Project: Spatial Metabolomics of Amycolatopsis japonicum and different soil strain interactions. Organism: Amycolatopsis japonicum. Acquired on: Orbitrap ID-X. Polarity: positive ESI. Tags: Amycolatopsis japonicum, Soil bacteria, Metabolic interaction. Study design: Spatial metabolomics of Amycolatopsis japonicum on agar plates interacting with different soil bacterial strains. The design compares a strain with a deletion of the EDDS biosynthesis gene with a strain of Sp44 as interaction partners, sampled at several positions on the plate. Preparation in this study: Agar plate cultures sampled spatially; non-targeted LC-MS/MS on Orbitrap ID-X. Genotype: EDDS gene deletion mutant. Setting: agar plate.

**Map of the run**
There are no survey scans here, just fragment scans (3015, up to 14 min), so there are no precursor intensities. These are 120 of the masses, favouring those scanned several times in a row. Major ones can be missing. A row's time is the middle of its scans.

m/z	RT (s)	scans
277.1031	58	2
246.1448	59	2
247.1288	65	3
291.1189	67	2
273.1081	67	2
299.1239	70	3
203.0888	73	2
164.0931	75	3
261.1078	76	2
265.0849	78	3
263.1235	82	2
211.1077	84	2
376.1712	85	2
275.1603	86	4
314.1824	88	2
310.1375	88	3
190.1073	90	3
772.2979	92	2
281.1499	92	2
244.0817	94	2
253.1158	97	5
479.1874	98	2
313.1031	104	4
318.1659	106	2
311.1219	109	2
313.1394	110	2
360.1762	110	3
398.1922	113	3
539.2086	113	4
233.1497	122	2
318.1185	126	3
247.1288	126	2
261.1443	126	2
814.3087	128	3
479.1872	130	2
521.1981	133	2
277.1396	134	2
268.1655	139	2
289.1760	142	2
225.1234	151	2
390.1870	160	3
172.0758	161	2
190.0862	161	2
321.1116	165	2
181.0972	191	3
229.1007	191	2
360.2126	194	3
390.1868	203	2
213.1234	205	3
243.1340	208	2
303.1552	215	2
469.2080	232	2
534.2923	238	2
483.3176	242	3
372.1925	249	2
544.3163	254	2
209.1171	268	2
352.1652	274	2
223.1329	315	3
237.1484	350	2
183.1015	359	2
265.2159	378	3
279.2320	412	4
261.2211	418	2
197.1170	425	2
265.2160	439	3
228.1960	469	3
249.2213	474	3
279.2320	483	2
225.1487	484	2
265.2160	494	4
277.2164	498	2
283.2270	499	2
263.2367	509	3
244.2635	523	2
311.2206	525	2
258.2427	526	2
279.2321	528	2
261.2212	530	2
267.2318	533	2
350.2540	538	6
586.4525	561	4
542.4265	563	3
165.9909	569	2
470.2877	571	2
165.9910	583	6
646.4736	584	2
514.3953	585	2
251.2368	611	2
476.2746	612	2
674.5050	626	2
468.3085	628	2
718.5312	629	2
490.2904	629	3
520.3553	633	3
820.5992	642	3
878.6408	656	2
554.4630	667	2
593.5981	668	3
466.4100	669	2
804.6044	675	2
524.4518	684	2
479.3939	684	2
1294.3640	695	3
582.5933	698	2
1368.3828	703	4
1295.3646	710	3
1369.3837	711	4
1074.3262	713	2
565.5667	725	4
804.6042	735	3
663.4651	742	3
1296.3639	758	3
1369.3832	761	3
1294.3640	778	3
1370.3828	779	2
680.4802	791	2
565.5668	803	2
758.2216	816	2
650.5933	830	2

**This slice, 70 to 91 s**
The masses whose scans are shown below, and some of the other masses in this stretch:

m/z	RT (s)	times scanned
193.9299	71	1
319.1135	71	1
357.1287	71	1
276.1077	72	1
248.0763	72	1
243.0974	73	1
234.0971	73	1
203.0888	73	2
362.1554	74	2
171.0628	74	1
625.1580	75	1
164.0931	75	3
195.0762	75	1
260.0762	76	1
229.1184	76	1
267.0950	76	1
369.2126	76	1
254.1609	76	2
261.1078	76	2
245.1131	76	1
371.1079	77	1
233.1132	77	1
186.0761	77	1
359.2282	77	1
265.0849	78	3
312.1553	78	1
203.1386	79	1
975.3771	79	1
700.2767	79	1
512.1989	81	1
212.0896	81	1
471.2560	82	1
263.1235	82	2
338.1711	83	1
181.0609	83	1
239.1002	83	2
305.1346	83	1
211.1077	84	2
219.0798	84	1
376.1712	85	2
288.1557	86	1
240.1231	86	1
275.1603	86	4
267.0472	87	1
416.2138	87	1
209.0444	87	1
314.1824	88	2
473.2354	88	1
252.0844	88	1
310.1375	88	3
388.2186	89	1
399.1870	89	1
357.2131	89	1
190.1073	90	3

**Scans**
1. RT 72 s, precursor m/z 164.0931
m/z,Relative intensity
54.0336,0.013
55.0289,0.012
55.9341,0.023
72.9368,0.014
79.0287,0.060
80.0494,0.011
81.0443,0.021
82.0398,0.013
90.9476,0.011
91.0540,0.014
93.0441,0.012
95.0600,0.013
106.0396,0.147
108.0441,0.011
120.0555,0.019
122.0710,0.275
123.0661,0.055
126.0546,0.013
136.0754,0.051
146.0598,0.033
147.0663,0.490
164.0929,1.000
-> Ion C7H10N5+, likely [M+H]+ of C7H9N5; structure open. Confidence 0.99.
Peak assignments:
164.0929: precursor
147.0663: C7H7N4+ (NH3 lost)
123.0661: C5H7N4+ (C2H3N lost)
122.0710: C6H8N3+ (CH2N2 lost)
106.0396: C5H4N3+ (C2H6N2 lost)
81.0443: C4H5N2+ (C3H5N3 lost)
79.0287: C4H3N2+ (C3H7N3 lost)

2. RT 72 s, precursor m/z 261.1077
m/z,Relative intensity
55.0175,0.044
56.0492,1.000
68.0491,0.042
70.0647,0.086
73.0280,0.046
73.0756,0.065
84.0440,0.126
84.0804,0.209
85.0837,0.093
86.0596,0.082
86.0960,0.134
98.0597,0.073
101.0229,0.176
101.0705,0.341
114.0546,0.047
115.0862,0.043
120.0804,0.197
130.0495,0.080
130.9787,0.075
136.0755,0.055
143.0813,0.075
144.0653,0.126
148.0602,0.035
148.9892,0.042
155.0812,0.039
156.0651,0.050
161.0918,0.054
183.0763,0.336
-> Ion C10H17N2O6+, likely [M+H]+ of C10H16N2O6; structure open. Confidence 1.00. Class: Carboxylic acids and derivatives.
Peak assignments:
183.0763: C8H11N2O3+ (C2H6O3 lost)
161.0918: C6H13N2O3+ (C4H4O3 lost)
156.0651: C7H10NO3+ (C3H7NO3 lost)
144.0653: C6H10NO3+ (C4H7NO3 lost)
143.0813: C6H11N2O2+ (C4H6O4 lost)
136.0755: C8H10NO+ (C2H7NO5 lost)
130.0495: C5H8NO3+ (C5H9NO3 lost)
120.0804: C8H10N+ (C2H7NO6 lost)
115.0862: C5H11N2O+ (C5H6O5 lost)
114.0546: C5H8NO2+ (C5H9NO4 lost)
101.0705: C4H9N2O+ (C6H8O5 lost)
101.0229: C4H5O3+ (C6H12N2O3 lost)
98.0597: C5H8NO+ (C5H9NO5 lost)
86.0960: C5H12N+ (C5H5NO6 lost)
86.0596: C4H8NO+ (C6H9NO5 lost)
84.0804: C5H10N+ (C5H7NO6 lost)
84.0440: C4H6NO+ (C6H11NO5 lost)
73.0756: C3H9N2+ (C7H8O6 lost)
73.0280: C3H5O2+ (C7H12N2O4 lost)
70.0647: C4H8N+ (C6H9NO6 lost)
68.0491: C4H6N+ (C6H11NO6 lost)
56.0492: C3H6N+
55.0175: C3H3O+

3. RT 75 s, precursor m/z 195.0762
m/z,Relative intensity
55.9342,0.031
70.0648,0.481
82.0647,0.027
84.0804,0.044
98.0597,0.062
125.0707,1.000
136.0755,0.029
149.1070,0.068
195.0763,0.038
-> [M+H-H2O]+ of C9H12N2O4; a weak lead is O=C(O)CC1NC(=O)C2CCCN2C1=O or something close to it. Confidence 0.59.
Peak assignments:
195.0763: precursor
125.0707: C6H9N2O+ (C3H2O2 lost)
98.0597: C5H8NO+ (C4H3NO2 lost)
70.0648: C4H8N+ (C5H3NO3 lost)

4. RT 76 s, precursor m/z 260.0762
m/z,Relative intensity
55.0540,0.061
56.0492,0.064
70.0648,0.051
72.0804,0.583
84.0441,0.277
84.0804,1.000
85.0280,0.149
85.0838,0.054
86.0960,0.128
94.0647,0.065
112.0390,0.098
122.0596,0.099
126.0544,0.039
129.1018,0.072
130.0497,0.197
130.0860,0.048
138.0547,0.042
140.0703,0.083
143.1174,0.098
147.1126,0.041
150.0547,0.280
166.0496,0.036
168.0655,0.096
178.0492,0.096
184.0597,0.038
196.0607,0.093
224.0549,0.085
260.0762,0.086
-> Best ion formula, uncertain: C10H14NO7+. Confidence 0.81.
Peak assignments:
260.0762: precursor
224.0549: C10H10NO5+ (2 H2O lost)
196.0607: C9H10NO4+ (CH2O2 + H2O lost)
178.0492: C9H8NO3+
168.0655: C8H10NO3+ (C2H4O4 lost)
150.0547: C8H8NO2+ (C2H6O5 lost)
140.0703: C7H10NO2+ (C3H4O5 lost)
138.0547: C7H8NO2+ (C3H6O5 lost)
130.0860: C6H12NO2+ (C4H2O5 lost)
130.0497: C5H8NO3+ (C5H6O4 lost)
122.0596: C7H8NO+ (C3H6O6 lost)
112.0390: C5H6NO2+ (C5H8O5 lost)
94.0647: C6H8N+ (C4H6O7 lost)
85.0280: C4H5O2+ (C6H9NO5 lost)
84.0804: C5H10N+ (C5H4O7 lost)
84.0441: C4H6NO+ (C6H8O6 lost)
72.0804: C4H10N+ (C6H4O7 lost)
70.0648: C4H8N+ (C6H6O7 lost)
56.0492: C3H6N+
55.0540: C4H7+
Chance of each structure for C10H13NO7 [M+H]+:
O=C(O)CCC(C(=O)O)n1c(O)cc(CO)c1O (in silico) (6%)
2-(4-carboxy-2-oxopyrrolidin-1-yl)pentanedioic acid, O=C(O)CCC(C(=O)O)N1CC(C(=O)O)CC1=O (4%)
O=C(O)CCC(C(=O)O)N1C(=O)CCC1C(=O)O (in silico) (3%)
none of these (87%)

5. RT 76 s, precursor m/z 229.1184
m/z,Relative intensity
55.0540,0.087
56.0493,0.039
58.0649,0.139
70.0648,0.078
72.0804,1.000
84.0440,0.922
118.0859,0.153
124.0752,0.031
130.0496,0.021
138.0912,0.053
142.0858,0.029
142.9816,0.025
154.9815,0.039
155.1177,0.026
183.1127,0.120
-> Composition C10H17N2O4+; not identified further. Confidence 1.00. Class: Carboxylic acids and derivatives.
Peak assignments:
183.1127: C9H15N2O2+ (CH2O2 lost)
138.0912: C8H12NO+ (C2H5NO3 lost)
118.0859: C5H12NO2+ (C5H5NO2 lost)
84.0440: C4H6NO+ (C6H11NO3 lost)
72.0804: C4H10N+ (C6H7NO4 lost)
70.0648: C4H8N+ (C6H9NO4 lost)
58.0649: C3H8N+ (C7H9NO4 lost)
55.0540: C4H7+ (C6H10N2O4 lost)
Chance of each structure for C10H16N2O4 [M+H]+:
Pyroglutamylvaline, CC(C)C(NC(=O)C1CCC(=O)N1)C(=O)O (29%)
3-(3,6-dioxo-5-propan-2-ylpiperazin-2-yl)propanoic acid, CC(C)C1NC(=O)C(CCC(=O)O)NC1=O (7%)
none of these (64%)

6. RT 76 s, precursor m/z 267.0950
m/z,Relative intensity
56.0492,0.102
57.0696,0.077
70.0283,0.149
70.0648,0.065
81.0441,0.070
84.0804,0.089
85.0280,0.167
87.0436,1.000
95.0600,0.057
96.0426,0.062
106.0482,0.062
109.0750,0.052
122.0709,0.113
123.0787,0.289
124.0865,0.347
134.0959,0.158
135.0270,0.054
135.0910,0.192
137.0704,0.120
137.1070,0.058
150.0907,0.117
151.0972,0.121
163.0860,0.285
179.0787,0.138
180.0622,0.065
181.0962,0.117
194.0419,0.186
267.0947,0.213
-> Best ion formula, uncertain: C10H16N2NaO5+. This ion alone may not settle the call. Confidence 0.70.
Peak assignments:
267.0947: precursor
194.0419: C7H9NNaO4+ (C3H7NO lost)
181.0962: C9H13N2O2+ (CH3NaO3 lost)
180.0622: C7H11NNaO3+ (C3H5NO2 lost)
179.0787: C7H12N2NaO2+ (C3H4O3 lost)
163.0860: C9H11N2O+
151.0972: C6H15O4+ (C4HN2NaO lost)
150.0907: C9H12NO+ (CH4NNaO4 lost)
137.1070: C8H13N2+ (C2H3NaO5 lost)
137.0704: C7H9N2O+ (C3H7NaO4 lost)
135.0910: C8H11N2+ (C2H5NaO5 lost)
134.0959: C9H12N+ (CH4NNaO5 lost)
123.0787: C6H12NaO+ (C4H4N2O4 lost)
109.0750: C6H9N2+ (C4H7NaO5 lost)
96.0426: C3H7NNaO+ (C7H9NO4 lost)
95.0600: C5H7N2+ (C5H9NaO5 lost)
87.0436: C4H7O2+ (C6H9N2NaO3 lost)
85.0280: C4H5O2+ (C6H11N2NaO3 lost)
84.0804: C5H10N+ (C5H6NNaO5 lost)
81.0441: C4H5N2+ (C6H11NaO5 lost)
70.0648: C4H8N+ (C6H8NNaO5 lost)
70.0283: C3H4NO+ (C7H12NNaO4 lost)
57.0696: C4H9+
56.0492: C3H6N+

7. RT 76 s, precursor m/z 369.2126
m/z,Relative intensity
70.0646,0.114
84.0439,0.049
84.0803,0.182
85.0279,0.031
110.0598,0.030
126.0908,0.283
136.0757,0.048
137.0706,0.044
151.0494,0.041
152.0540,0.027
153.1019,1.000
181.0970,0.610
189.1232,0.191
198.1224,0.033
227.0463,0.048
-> Small ions: 153.1019 C8H13N2O+, 126.0908 C7H12NO+, 84.0803 C5H10N+, 70.0646 C4H8N+. Often a marker: 84.0803 (lysine or pipecolate immonium); isomers are possible. Ranked ion formulas (unconfirmed): C17H29N4O5+, score 0.14. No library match.

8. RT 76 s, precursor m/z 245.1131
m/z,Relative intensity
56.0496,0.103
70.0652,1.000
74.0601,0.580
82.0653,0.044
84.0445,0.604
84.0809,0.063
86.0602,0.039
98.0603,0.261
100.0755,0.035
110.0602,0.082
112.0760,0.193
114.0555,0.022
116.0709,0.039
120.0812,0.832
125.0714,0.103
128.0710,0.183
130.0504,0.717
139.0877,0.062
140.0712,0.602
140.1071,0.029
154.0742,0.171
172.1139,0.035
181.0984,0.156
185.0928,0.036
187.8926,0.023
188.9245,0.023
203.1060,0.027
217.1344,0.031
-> Composition C10H17N2O5+; not identified further. Confidence 0.93. Class: Carboxylic acids and derivatives.
Peak assignments:
154.0742: C7H10N2O2+•
140.0712: C7H10NO2+ (C3H7NO3 lost)
130.0504: C5H8NO3+ (C5H9NO2 lost)
128.0710: C6H10NO2+ (C4H7NO3 lost)
125.0714: C6H9N2O+ (C4H8O4 lost)
120.0812: C8H10N+ (C2H7NO5 lost)
112.0760: C6H10NO+ (C4H7NO4 lost)
110.0602: C6H8NO+ (C4H9NO4 lost)
98.0603: C5H8NO+ (C5H9NO4 lost)
84.0809: C5H10N+ (C5H7NO5 lost)
84.0445: C4H6NO+ (C6H11NO4 lost)
82.0653: C5H8N+ (C5H9NO5 lost)
74.0601: C3H8NO+ (C7H9NO4 lost)
70.0652: C4H8N+ (C6H9NO5 lost)
56.0496: C3H6N+ (C7H11NO5 lost)

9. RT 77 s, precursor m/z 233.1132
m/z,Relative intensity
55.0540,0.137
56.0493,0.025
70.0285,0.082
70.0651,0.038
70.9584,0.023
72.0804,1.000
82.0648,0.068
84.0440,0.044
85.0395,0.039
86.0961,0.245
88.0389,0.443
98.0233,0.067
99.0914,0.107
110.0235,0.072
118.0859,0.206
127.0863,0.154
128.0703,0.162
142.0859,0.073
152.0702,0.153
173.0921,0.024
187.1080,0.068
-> Ion C9H17N2O5+, likely [M+H]+ of C9H16N2O5; structure open. Confidence 1.00. Class: Carboxylic acids and derivatives.
Peak assignments:
187.1080: C8H15N2O3+ (CH2O2 lost)
152.0702: C8H10NO2+
142.0859: C7H12NO2+ (C2H5NO3 lost)
128.0703: C6H10NO2+ (C3H7NO3 lost)
127.0863: C6H11N2O+ (C3H6O4 lost)
118.0859: C5H12NO2+ (C4H5NO3 lost)
110.0235: C5H4NO2+
99.0914: C5H11N2+ (C4H6O5 lost)
98.0233: C4H4NO2+ (C5H13NO3 lost)
88.0389: C3H6NO2+ (C6H11NO3 lost)
86.0961: C5H12N+ (C4H5NO5 lost)
84.0440: C4H6NO+ (C5H11NO4 lost)
82.0648: C5H8N+ (C4H9NO5 lost)
72.0804: C4H10N+ (C5H7NO5 lost)
70.0285: C3H4NO+ (C6H13NO4 lost)
55.0540: C4H7+ (C5H10N2O5 lost)
Chance of each structure for C9H16N2O5 [M+H]+:
Aspartyl-Valine, CC(C)C(NC(=O)C(N)CC(=O)O)C(=O)O (14%)
none of these (86%)

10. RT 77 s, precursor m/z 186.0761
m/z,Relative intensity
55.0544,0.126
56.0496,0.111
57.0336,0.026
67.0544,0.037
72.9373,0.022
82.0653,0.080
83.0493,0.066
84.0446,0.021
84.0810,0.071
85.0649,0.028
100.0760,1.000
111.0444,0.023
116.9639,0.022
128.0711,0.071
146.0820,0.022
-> Composition C8H12NO4+; not identified further. Confidence 0.99.
Peak assignments:
128.0711: C6H10NO2+ (C2H2O2 lost)
100.0760: C5H10NO+ (C3H2O3 lost)
84.0810: C5H10N+ (C3H2O4 lost)
83.0493: C5H7O+ (C3H5NO3 lost)
82.0653: C5H8N+ (C3H4O4 lost)
56.0496: C3H6N+ (C5H6O4 lost)
55.0544: C4H7+ (C4H5NO4 lost)

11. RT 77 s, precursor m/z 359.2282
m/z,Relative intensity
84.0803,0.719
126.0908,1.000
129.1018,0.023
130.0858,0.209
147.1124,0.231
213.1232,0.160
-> Ion C16H31N4O5+, likely [M+H]+ of C16H30N4O5; structure open. Confidence 0.97.
Peak assignments:
213.1232: C10H17N2O3+ (C6H14N2O2 lost)
147.1124: C6H15N2O2+
130.0858: C6H12NO2+
126.0908: C7H12NO+
84.0803: C5H10N+
Chance of each structure for C16H30N4O5 [M+H]+:
CC(=O)NCCCCC(NC(C)=O)C(=O)NCCCCC(N)C(=O)O (in silico) (15%)
CC(=O)NCCCCC(NC(C)=O)C(=O)NC(CCCCN)C(=O)O (in silico) (7%)
none of these (78%)

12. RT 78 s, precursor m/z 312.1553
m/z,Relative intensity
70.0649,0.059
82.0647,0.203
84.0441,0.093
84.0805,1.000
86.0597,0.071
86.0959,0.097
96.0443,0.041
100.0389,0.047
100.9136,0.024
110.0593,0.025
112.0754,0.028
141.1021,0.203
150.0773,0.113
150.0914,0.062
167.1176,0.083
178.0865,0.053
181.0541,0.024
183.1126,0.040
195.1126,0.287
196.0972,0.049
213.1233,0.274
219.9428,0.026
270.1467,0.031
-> Composition C14H22N3O5+; not identified further. Confidence 0.94. Class: Carboxylic acids and derivatives.
Peak assignments:
213.1233: C10H17N2O3+ (C4H5NO2 lost)
196.0972: C10H14NO3+ (C4H8N2O2 lost)
195.1126: C10H15N2O2+ (C4H7NO3 lost)
178.0865: C10H12NO2+ (C4H10N2O3 lost)
167.1176: C9H15N2O+ (C5H7NO4 lost)
150.0914: C9H12NO+ (C5H10N2O4 lost)
141.1021: C7H13N2O+ (C7H9NO4 lost)
100.0389: C4H6NO2+
96.0443: C5H6NO+
86.0959: C5H12N+
86.0597: C4H8NO+
84.0805: C5H10N+
84.0441: C4H6NO+
82.0647: C5H8N+
70.0649: C4H8N+

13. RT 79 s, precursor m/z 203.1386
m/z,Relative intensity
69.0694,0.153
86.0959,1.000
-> Ion C9H19N2O3+, likely [M+H]+ of C9H18N2O3; structure open. Confidence 0.99. Class: Carboxylic acids and derivatives.
Peak assignments:
86.0959: C5H12N+ (C4H7NO3 lost)
69.0694: C5H9+ (C4H10N2O3 lost)
Chance of each structure for C9H18N2O3 [M+H]+:
Ala-Ile, CCC(C)C(NC(=O)C(C)N)C(=O)O (24%)
Ala-Leu, CC(C)CC(NC(=O)C(C)N)C(=O)O (4%)
none of these (72%)

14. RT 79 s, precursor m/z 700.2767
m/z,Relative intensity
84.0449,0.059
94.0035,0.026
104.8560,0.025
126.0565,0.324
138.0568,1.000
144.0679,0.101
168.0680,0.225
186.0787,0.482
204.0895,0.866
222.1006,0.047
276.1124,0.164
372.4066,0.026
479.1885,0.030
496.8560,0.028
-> Composition C27H46N3O18+; not identified further. Confidence 1.00. Class: Organooxygen compounds.
Peak assignments:
276.1124: C17H14N3O+
204.0895: C11H12N2O2+•
186.0787: C11H10N2O+•
168.0680: C11H8N2+•
144.0679: C9H8N2+•
84.0449: C4H6NO+

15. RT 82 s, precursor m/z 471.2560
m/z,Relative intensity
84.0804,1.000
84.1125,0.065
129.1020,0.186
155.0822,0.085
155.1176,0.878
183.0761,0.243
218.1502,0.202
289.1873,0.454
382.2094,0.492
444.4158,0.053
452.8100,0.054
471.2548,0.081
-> Small ions: 155.1176 C8H15N2O+, 129.1020 C6H13N2O+, 84.0804 C5H10N+. Often a marker: 84.0804 (lysine or pipecolate immonium); isomers are possible. Formula: undetermined. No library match.

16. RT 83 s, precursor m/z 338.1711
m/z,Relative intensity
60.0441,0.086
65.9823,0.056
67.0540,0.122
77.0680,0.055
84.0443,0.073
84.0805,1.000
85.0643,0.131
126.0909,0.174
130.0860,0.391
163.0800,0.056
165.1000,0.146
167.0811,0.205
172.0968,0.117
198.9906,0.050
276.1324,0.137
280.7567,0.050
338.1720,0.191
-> Best ion formula, uncertain: C16H24N3O5+. Confidence 0.72.
Peak assignments:
338.1720: precursor
172.0968: C8H14NO3+ (C8H10N2O2 lost)
167.0811: C8H11N2O2+ (C8H13NO3 lost)
130.0860: C6H12NO2+
126.0909: C7H12NO+
85.0643: C5H9O+
84.0805: C5H10N+
84.0443: C4H6NO+
67.0540: C5H7+
60.0441: C2H6NO+

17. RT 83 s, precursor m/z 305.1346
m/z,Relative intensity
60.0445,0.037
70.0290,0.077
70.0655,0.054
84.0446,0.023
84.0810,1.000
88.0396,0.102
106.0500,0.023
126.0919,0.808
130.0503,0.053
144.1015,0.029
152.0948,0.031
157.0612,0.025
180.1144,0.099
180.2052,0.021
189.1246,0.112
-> Ion C12H21N2O7+, likely [M+H]+ of C12H20N2O7; structure open. Confidence 0.89. Class: Carboxylic acids and derivatives.
Peak assignments:
130.0503: C5H8NO3+ (C7H13NO4 lost)
126.0919: C7H12NO+ (C5H9NO6 lost)
88.0396: C3H6NO2+
84.0810: C5H10N+
70.0655: C4H8N+
70.0290: C3H4NO+
Chance of each structure for C12H20N2O7 [M+H]+:
CC(=O)NC(CCCCNC(CC(=O)O)C(=O)O)C(=O)O (28%)
none of these (72%)

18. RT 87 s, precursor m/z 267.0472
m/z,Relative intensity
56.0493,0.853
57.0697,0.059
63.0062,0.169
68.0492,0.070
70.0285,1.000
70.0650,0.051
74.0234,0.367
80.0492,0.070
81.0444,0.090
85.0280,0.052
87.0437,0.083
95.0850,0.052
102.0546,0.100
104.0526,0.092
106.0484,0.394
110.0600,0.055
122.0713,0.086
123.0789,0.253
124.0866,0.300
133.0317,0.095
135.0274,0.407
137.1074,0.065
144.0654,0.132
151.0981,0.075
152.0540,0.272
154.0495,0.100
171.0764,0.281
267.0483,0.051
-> Small ions: 102.0546 C4H8NO2+, 87.0437 C4H7O2+, 85.0280 C4H5O2+, 81.0444 C4H5N2+, 80.0492 C5H6N+, 74.0234 C2H4NO2+, 70.0285 C3H4NO+, 57.0697 C4H9+, 56.0493 C3H6N+. Formula: undetermined. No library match.

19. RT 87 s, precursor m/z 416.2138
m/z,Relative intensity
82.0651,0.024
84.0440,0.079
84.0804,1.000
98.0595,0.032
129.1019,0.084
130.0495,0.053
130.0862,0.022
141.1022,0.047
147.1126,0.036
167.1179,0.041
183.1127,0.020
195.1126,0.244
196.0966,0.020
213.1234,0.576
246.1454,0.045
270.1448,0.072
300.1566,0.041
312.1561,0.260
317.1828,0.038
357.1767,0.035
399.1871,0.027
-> Best ion formula, uncertain: C17H30N5O7+. Confidence 0.58.
Peak assignments:
270.1448: C12H20N3O4+ (C5H10N2O3 lost)
213.1234: C10H17N2O3+
195.1126: C10H15N2O2+
167.1179: C9H15N2O+
141.1022: C7H13N2O+
130.0495: C5H8NO3+
129.1019: C6H13N2O+
84.0804: C5H10N+
84.0440: C4H6NO+

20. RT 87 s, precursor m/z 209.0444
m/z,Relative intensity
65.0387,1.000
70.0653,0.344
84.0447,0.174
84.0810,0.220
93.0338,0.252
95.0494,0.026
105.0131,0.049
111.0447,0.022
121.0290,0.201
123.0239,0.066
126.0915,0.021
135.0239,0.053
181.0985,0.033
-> Small ions: 93.0338 C6H5O+, 65.0387 C5H5+. Formula: undetermined. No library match.

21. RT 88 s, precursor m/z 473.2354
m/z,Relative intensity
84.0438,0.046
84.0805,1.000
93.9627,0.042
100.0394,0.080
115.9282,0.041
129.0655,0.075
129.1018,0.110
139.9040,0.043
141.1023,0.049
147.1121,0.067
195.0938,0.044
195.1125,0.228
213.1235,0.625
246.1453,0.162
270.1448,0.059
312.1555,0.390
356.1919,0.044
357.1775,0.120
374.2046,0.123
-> Small ions: 147.1121 C6H15N2O2+, 129.1018 C6H13N2O+, 129.0655 C5H9N2O2+, 100.0394 C4H6NO2+, 84.0805 C5H10N+. Often a marker: 84.0805 (lysine or pipecolate immonium); isomers are possible. Formula: undetermined. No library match.

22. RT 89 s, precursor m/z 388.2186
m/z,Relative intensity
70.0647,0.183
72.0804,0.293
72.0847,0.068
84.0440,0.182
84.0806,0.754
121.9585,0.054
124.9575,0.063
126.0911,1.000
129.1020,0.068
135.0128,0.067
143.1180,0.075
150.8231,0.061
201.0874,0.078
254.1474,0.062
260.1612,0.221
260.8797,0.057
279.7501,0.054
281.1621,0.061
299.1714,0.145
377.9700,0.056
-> Small ions: 143.1180 C7H15N2O+, 129.1020 C6H13N2O+, 126.0911 C7H12NO+, 84.0806 C5H10N+, 84.0440 C4H6NO+, 72.0804 C4H10N+, 70.0647 C4H8N+. Often a marker: 84.0806 (lysine or pipecolate immonium), 84.0440 (glutamate or glutamine fragment), 70.0647 (proline immonium); isomers are possible. Formula: undetermined. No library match.

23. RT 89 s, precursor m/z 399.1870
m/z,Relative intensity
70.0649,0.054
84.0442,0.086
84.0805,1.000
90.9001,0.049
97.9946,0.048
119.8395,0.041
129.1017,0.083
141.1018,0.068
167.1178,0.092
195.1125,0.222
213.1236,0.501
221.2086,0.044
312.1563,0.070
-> Best ion formula, uncertain: C17H27N4O7+. This ion alone may not settle the call. Confidence 0.55.
Peak assignments:
213.1236: C10H17N2O3+ (C7H10N2O4 lost)
195.1125: C10H15N2O2+
167.1178: C9H15N2O+
141.1018: C7H13N2O+
129.1017: C6H13N2O+
84.0805: C5H10N+
84.0442: C4H6NO+
70.0649: C4H8N+

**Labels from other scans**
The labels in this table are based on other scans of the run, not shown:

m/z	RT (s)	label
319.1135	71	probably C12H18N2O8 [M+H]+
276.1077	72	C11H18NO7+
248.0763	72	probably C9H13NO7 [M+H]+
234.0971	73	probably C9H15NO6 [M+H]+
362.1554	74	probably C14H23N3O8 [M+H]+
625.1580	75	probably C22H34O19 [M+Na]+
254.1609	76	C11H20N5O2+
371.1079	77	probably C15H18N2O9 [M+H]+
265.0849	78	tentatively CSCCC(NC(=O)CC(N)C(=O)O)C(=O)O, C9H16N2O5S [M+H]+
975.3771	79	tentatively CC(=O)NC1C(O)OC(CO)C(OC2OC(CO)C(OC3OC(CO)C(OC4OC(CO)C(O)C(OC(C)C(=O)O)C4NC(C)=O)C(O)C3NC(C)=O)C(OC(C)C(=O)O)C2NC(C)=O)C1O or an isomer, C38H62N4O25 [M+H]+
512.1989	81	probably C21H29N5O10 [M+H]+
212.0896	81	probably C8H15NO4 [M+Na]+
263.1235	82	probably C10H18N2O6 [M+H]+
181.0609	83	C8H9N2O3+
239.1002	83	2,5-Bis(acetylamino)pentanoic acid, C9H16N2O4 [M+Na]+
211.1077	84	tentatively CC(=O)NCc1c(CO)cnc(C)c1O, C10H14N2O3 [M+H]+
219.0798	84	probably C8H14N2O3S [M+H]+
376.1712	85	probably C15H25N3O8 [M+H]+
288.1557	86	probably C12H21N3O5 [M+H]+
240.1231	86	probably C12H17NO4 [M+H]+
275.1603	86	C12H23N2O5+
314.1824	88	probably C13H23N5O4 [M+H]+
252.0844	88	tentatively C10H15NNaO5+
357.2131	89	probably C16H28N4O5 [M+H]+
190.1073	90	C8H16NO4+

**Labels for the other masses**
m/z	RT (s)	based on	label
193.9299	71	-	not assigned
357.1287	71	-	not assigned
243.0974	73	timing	probably [M+H-H2O]+ of the molecule that gives 261.1078 (C10H16N2O6)
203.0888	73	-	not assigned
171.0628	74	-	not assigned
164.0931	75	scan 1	probably C7H9N5 [M+H]+
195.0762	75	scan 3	tentatively O=C(O)CC1NC(=O)C2CCCN2C1=O or an isomer, C9H12N2O4 [M+H-H2O]+
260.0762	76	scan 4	tentatively C10H14NO7+
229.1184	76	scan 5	C10H17N2O4+
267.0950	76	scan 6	tentatively C10H16N2NaO5+
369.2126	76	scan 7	not assigned
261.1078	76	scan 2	probably C10H16N2O6 [M+H]+
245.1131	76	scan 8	C10H17N2O5+
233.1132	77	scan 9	probably C9H16N2O5 [M+H]+
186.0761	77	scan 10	C8H12NO4+
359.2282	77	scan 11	probably C16H30N4O5 [M+H]+
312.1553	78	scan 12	C14H22N3O5+
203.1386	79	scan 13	probably C9H18N2O3 [M+H]+
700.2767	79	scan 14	C27H46N3O18+
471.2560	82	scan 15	not assigned
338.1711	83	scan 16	tentatively C16H24N3O5+
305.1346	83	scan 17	probably C12H20N2O7 [M+H]+
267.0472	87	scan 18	not assigned
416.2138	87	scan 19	tentatively C17H30N5O7+
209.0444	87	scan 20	not assigned
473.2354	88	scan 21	not assigned
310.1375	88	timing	probably [M+Na]+ of the molecule that gives 288.1557 (C12H21N3O5)
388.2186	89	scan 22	not assigned
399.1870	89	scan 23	tentatively C17H27N4O7+

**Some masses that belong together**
- At 76 s, 2 masses probably come from one molecule, C10H16N2O6: 261.1078 [M+H]+ and 243.0974 [M+H-H2O]+.
- At 86 s, 2 masses probably come from one molecule, C12H21N3O5: 288.1557 [M+H]+ and 310.1375 [M+Na]+.